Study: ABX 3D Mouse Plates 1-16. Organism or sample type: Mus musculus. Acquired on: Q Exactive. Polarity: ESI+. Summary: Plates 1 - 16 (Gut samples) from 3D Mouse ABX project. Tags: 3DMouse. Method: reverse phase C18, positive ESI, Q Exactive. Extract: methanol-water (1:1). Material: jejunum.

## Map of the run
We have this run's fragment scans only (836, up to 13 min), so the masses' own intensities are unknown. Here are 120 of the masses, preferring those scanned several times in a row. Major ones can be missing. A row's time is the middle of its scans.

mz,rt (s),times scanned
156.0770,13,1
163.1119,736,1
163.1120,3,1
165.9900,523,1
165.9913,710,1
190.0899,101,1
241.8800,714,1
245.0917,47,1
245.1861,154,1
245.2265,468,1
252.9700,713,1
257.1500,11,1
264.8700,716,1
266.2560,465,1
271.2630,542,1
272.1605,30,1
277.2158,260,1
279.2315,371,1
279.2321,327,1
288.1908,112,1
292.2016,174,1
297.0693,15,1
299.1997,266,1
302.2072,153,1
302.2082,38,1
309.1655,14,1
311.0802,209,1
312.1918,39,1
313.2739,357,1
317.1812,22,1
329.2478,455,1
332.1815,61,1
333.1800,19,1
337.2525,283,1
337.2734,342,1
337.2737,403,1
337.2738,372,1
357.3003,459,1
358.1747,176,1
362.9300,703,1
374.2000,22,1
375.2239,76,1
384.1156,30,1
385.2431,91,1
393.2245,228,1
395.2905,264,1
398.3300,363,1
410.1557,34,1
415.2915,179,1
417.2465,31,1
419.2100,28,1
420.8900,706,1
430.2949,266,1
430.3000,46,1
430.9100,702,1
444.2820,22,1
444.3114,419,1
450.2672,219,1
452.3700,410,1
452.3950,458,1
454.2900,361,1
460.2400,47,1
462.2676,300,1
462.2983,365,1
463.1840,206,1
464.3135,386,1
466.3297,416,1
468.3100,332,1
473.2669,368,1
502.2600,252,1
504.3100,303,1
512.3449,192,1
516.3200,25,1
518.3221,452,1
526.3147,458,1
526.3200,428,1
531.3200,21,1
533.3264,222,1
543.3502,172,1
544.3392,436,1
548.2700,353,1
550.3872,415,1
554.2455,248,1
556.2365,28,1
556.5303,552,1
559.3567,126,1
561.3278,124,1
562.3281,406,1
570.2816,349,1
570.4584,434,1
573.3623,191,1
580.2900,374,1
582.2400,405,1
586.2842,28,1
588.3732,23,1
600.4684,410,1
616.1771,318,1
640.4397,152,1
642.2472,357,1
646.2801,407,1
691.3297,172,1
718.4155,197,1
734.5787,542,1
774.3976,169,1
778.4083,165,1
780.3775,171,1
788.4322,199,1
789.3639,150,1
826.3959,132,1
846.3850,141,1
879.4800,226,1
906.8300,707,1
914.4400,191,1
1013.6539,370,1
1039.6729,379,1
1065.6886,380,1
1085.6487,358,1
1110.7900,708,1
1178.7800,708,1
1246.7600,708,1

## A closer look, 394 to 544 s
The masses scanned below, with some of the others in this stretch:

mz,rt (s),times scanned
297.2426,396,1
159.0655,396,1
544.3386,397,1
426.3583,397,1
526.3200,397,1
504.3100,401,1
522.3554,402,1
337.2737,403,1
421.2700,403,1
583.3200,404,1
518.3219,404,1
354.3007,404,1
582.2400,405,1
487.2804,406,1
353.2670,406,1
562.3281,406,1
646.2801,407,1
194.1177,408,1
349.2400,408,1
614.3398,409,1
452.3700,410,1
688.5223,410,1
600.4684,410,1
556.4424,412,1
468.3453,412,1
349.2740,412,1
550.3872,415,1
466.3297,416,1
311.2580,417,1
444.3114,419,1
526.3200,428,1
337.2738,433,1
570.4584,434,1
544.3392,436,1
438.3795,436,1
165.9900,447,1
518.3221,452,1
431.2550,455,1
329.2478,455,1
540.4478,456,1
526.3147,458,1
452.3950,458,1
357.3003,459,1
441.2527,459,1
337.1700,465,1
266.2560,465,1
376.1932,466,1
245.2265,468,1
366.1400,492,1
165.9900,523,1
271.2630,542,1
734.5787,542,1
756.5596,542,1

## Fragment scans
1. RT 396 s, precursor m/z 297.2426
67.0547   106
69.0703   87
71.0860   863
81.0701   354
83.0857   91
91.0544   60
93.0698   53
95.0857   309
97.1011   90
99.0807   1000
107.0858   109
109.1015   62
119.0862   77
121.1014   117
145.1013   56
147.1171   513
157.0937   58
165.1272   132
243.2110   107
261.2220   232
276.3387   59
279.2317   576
Tentatively the lipid FA 18:2;O (C18H32O3, [M+H]+). Confidence 0.68.
Fragment ions:
279.2317: C18H31O2+ (H2O lost)
261.2220: C18H29O+ (2 H2O lost)
243.2110: C18H27+ (3 H2O lost)
165.1272: C11H17O+ (C7H16O2 lost)
147.1171: C11H15+
145.1013: C11H13+
121.1014: C9H13+ (C9H20O3 lost)
119.0862: C9H11+
109.1015: C8H13+ (C10H20O3 lost)
107.0858: C8H11+ (C10H22O3 lost)
99.0807: C6H11O+ (C12H22O2 lost)
97.1011: C7H13+
95.0857: C7H11+
93.0698: C7H9+
91.0544: C7H7+
83.0857: C6H11+
81.0701: C6H9+
71.0860: C5H11+
69.0703: C5H9+
67.0547: C5H7+

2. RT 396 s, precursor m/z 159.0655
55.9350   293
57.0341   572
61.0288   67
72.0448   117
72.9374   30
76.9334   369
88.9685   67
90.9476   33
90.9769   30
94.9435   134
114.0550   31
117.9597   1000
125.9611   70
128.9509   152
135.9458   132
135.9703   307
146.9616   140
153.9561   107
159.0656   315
C7H11O4+; most likely C7H10O4 as [M+H]+. No structure assigned.

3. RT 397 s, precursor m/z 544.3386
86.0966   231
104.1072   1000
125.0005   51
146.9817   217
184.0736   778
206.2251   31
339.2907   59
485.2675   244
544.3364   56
Lipid LPC 18:1 (C26H52NO7P, [M+Na]+); chains and positions are not fixed. Another ion of the same compound would help confirm this. Confidence 0.91.
Fragment ions:
544.3364: precursor
339.2907: C21H39O3+
146.9817: C2H5NaO4P+
104.1072: C5H14NO+
86.0966: C5H12N+

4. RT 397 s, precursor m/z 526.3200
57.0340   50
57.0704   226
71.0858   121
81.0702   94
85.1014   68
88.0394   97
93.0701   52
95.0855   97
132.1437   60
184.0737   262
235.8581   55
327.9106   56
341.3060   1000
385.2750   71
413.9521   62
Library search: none. Ranked ion formulas (unconfirmed): C28H48NO6S+, score 0.75. Top candidate: [M+H]+ of C28H47NO6S. If C28H48NO6S+: assigned product ions: 385.2750 C25H37O3+, 341.3060 C21H41O3+, 95.0855 C7H11+, 93.0701 C7H9+, 88.0394 C3H6NO2+, 85.1014 C6H13+, 81.0702 C6H9+, 71.0858 C5H11+, 57.0704 C4H9+, 57.0340 C3H5O+.

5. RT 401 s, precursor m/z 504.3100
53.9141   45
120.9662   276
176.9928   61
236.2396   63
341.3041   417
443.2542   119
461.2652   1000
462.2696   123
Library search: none. Ranked ion formulas (unconfirmed): C25H47NO7P+, score 0.12.

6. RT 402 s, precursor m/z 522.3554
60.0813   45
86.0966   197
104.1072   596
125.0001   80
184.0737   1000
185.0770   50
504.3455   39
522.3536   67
Elutes with scan 3, and together they fit one molecule, C26H52NO7P, as [M+Na]+ there and [M+H]+ here. lysophosphatidylcholine; LPC 18:1; C26H52NO7P; [M+H]+. Double-bond position and branching are not determined.
Fragment ions:
522.3536: precursor
184.0737: C5H15NO4P+
125.0001: C2H6O4P+
104.1072: C5H14NO+
86.0966: C5H12N+
60.0813: C3H10N+

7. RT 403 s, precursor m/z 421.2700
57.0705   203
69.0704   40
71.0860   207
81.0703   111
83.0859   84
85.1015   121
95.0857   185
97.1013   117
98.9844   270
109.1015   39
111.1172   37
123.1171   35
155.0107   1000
Best ion formula, uncertain: C21H42O6P+. Confidence 0.74. Class: Glycerophospholipids.
Fragment ions:
155.0107: C3H8O5P+
98.9844: H4O4P+
97.1013: C7H13+
95.0857: C7H11+
85.1015: C6H13+
83.0859: C6H11+
81.0703: C6H9+
71.0860: C5H11+
57.0705: C4H9+
Chance of each structure for C21H41O6P [M+H]+:
CPA(18:0/0:0), CCCCCCCCCCCCCCCCCC(=O)OCC1COP(=O)(O)O1 (41%)
something else (59%)

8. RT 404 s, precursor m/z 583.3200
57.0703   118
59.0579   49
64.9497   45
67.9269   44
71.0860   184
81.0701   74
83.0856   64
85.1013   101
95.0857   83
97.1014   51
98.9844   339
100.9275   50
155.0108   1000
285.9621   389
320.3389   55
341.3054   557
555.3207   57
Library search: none. No formula scored well. Small ions: 97.1014 C7H13+, 95.0857 C7H11+, 85.1013 C6H13+, 83.0856 C6H11+, 81.0701 C6H9+, 71.0860 C5H11+, 57.0703 C4H9+.

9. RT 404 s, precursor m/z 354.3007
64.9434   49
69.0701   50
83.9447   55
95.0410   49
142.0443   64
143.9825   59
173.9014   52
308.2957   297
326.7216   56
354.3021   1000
Composition C21H40NO3+; not identified further.

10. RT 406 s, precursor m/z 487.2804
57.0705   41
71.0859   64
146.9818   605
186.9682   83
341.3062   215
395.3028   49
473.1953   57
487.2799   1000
Best ion formula, uncertain: C23H45NaO7P+. Confidence 0.57.
Fragment ions:
487.2799: precursor
341.3062: C21H41O3+ (C2H4NaO4P lost)
146.9818: C2H5NaO4P+
71.0859: C5H11+
57.0705: C4H9+
Chance of each structure for C23H45O7P [M+Na]+:
CCCCCCCCCCCCCCCCCC(=O)OCC(O)COP1(=O)OCCO1 (in silico) (14%)
something else (86%)

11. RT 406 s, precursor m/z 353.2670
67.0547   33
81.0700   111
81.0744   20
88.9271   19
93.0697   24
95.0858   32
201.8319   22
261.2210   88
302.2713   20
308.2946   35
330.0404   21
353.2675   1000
Best ion formula, uncertain: C21H37O4+. A better scan would help confirm this. Confidence 0.75.
Fragment ions:
353.2675: precursor
261.2210: C18H29O+ (C3H8O3 lost)
95.0858: C7H11+
93.0697: C7H9+
81.0700: C6H9+
67.0547: C5H7+

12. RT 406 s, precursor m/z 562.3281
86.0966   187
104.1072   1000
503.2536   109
Tentatively the lipid LPC 18:0 (C26H54NO7P, [M+K]+). Confidence 0.56.
Fragment ions:
503.2536: C23H45KO7P+ (C3H9N lost)
104.1072: C5H14NO+
86.0966: C5H12N+

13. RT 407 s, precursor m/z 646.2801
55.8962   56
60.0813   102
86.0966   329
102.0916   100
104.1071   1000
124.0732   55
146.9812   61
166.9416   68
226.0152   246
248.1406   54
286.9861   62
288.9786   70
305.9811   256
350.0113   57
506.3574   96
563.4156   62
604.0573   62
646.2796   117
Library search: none. No formula scored well. Small ions: 104.1071 C5H14NO+, 102.0916 C5H12NO+, 86.0966 C5H12N+, 60.0813 C3H10N+. Possible markers: 104.1071 (choline), 86.0966 (leucine or isoleucine immonium).

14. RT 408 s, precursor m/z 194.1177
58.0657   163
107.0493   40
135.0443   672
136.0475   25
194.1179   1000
[M]+ of C11H16NO2; best candidate, uncertain: (4-carboxyphenyl)methyl-trimethylazanium, C[N+](C)(C)Cc1ccc(C(=O)O)cc1. Confidence 0.58.
Fragment ions:
194.1179: precursor
135.0443: C8H7O2+ (C3H9N lost)
107.0493: C7H7O+ (C4H9NO lost)
58.0657: C3H8N+ (C8H8O2 lost)
Chance of each structure for C11H16NO2 [M]+:
(4-carboxyphenyl)methyl-trimethylazanium, C[N+](C)(C)Cc1ccc(C(=O)O)cc1 (58%)
(3-carboxyphenyl)methyl-trimethylazanium, C[N+](C)(C)Cc1cccc(C(=O)O)c1 (6%)
something else (36%)

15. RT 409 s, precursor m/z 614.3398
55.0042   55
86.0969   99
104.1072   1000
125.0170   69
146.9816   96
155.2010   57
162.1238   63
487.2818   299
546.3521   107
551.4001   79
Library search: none. No formula scored well. Small ions: 162.1238 C6H16N3O2+, 104.1072 C5H14NO+, 86.0969 C5H12N+. Possible markers: 104.1072 (choline).

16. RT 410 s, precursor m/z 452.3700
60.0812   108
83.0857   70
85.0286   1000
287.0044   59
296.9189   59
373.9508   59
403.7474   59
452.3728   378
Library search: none. No formula scored well. Small ions: 85.0286 C4H5O2+, 83.0857 C6H11+, 60.0812 C3H10N+. Possible markers: 85.0286 (the acylcarnitine marker).

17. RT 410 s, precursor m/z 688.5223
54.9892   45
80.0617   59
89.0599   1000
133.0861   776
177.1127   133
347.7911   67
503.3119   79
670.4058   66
C34H74NO12+; most likely C34H70O12 as [M+NH4]+. No structure assigned. Confidence 0.87. Class: Organooxygen compounds.
Fragment ions:
177.1127: C8H17O4+
133.0861: C6H13O3+
89.0599: C4H9O2+
Chance of each structure for C34H70O12 [M+NH4]+:
CCCCCCCCCCCCOCCOCCOCCOCCOCCOCCOCCOCCOCCOCCOCCO (36%)
CCCCCCCCCCC(C)OCCOCCOCCOCCOCCOCCOCCOCCOCCOCCOCCO (in silico) (4%)
something else (60%)

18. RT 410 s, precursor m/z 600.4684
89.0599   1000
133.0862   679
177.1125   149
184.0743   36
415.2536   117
Likely Polidocanol, CCCCCCCCCCCCOCCOCCOCCOCCOCCOCCOCCOCCOCCO or a close isomer (C30H62O10, [M+NH4]+). Confidence 0.86. Class: Organooxygen compounds.
Fragment ions:
415.2536: C18H39O10+ (C12H27N lost)
177.1125: C8H17O4+
133.0862: C6H13O3+
89.0599: C4H9O2+

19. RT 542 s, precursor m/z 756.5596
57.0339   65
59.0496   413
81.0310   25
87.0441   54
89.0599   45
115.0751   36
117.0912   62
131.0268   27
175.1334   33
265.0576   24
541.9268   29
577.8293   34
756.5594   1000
Lipid HexCer 34:0;O4 (C40H79NO10, [M+Na]+); chains and positions are not fixed. Another ion of the same compound would help confirm this. Confidence 0.91.
Fragment ions:
756.5594: precursor
175.1334: C9H19O3+
117.0912: C6H13O2+
115.0751: C6H11O2+
87.0441: C4H7O2+
81.0310: C3H6NaO+
59.0496: C3H7O+
57.0339: C3H5O+

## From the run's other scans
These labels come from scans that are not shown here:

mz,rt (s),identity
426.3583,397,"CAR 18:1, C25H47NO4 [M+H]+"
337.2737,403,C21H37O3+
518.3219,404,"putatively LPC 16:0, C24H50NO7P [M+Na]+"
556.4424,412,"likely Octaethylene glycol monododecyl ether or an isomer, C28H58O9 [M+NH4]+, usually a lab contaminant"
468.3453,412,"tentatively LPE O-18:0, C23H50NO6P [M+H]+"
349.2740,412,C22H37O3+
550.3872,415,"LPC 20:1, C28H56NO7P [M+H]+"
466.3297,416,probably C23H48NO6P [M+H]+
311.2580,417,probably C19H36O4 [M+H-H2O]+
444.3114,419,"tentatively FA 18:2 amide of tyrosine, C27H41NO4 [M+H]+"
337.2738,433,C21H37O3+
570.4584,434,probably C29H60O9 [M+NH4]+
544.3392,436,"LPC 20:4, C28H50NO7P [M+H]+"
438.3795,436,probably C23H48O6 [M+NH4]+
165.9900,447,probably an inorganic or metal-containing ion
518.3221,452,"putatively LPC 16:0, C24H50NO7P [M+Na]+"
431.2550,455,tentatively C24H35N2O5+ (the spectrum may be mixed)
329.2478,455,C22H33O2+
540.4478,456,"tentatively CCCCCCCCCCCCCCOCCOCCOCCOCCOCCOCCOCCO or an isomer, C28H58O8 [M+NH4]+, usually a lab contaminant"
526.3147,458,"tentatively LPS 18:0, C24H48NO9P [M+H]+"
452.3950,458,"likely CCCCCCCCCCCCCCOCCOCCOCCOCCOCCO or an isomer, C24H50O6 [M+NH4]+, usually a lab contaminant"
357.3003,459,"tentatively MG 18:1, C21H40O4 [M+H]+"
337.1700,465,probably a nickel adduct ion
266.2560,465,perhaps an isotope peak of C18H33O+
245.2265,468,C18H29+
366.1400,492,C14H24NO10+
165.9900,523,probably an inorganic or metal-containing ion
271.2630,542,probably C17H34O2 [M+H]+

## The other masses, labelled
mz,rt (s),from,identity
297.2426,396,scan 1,"tentatively FA 18:2;O, C18H32O3 [M+H]+"
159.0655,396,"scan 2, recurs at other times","probably C7H10O4 [M+H]+ (perhaps background, or a peak's tail)"
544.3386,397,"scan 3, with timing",probably [M+Na]+ of the molecule that gives 522.3554 (LPC 18:1)
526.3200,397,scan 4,no label
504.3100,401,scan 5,no label
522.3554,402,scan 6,"LPC 18:1, C26H52NO7P [M+H]+"
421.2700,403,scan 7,tentatively C21H42O6P+
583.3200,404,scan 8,no label
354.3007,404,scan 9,probably C21H40NO3+
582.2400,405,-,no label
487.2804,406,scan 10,tentatively C23H45NaO7P+
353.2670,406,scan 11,tentatively C21H37O4+
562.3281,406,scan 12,"tentatively LPC 18:0, C26H54NO7P [M+K]+"
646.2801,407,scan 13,no label
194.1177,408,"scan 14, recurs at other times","tentatively (4-carboxyphenyl)methyl-trimethylazanium, C11H16NO2 [M]+, usually a lab contaminant (perhaps background, or a peak's tail)"
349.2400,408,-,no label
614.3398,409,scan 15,no label
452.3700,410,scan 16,no label
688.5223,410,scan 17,"probably C34H70O12 [M+NH4]+, in a PEG-type series, so probably a contaminant"
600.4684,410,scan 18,"likely Polidocanol or an isomer, C30H62O10 [M+NH4]+, usually a lab contaminant"
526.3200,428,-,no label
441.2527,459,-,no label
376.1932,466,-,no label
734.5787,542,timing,probably [M+H]+ of the molecule that gives 756.5596 (likely HexCer 34:0;O4)
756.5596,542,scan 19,"likely HexCer 34:0;O4, C40H79NO10 [M+Na]+"

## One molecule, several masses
- At 402 s, 2 masses probably come from one molecule, LPC 18:1 (C26H52NO7P): 522.3554 [M+H]+ and 544.3386 [M+Na]+.
- At 542 s, 2 masses probably come from one molecule, likely HexCer 34:0;O4 (C40H79NO10): 756.5596 [M+Na]+ and 734.5787 [M+H]+.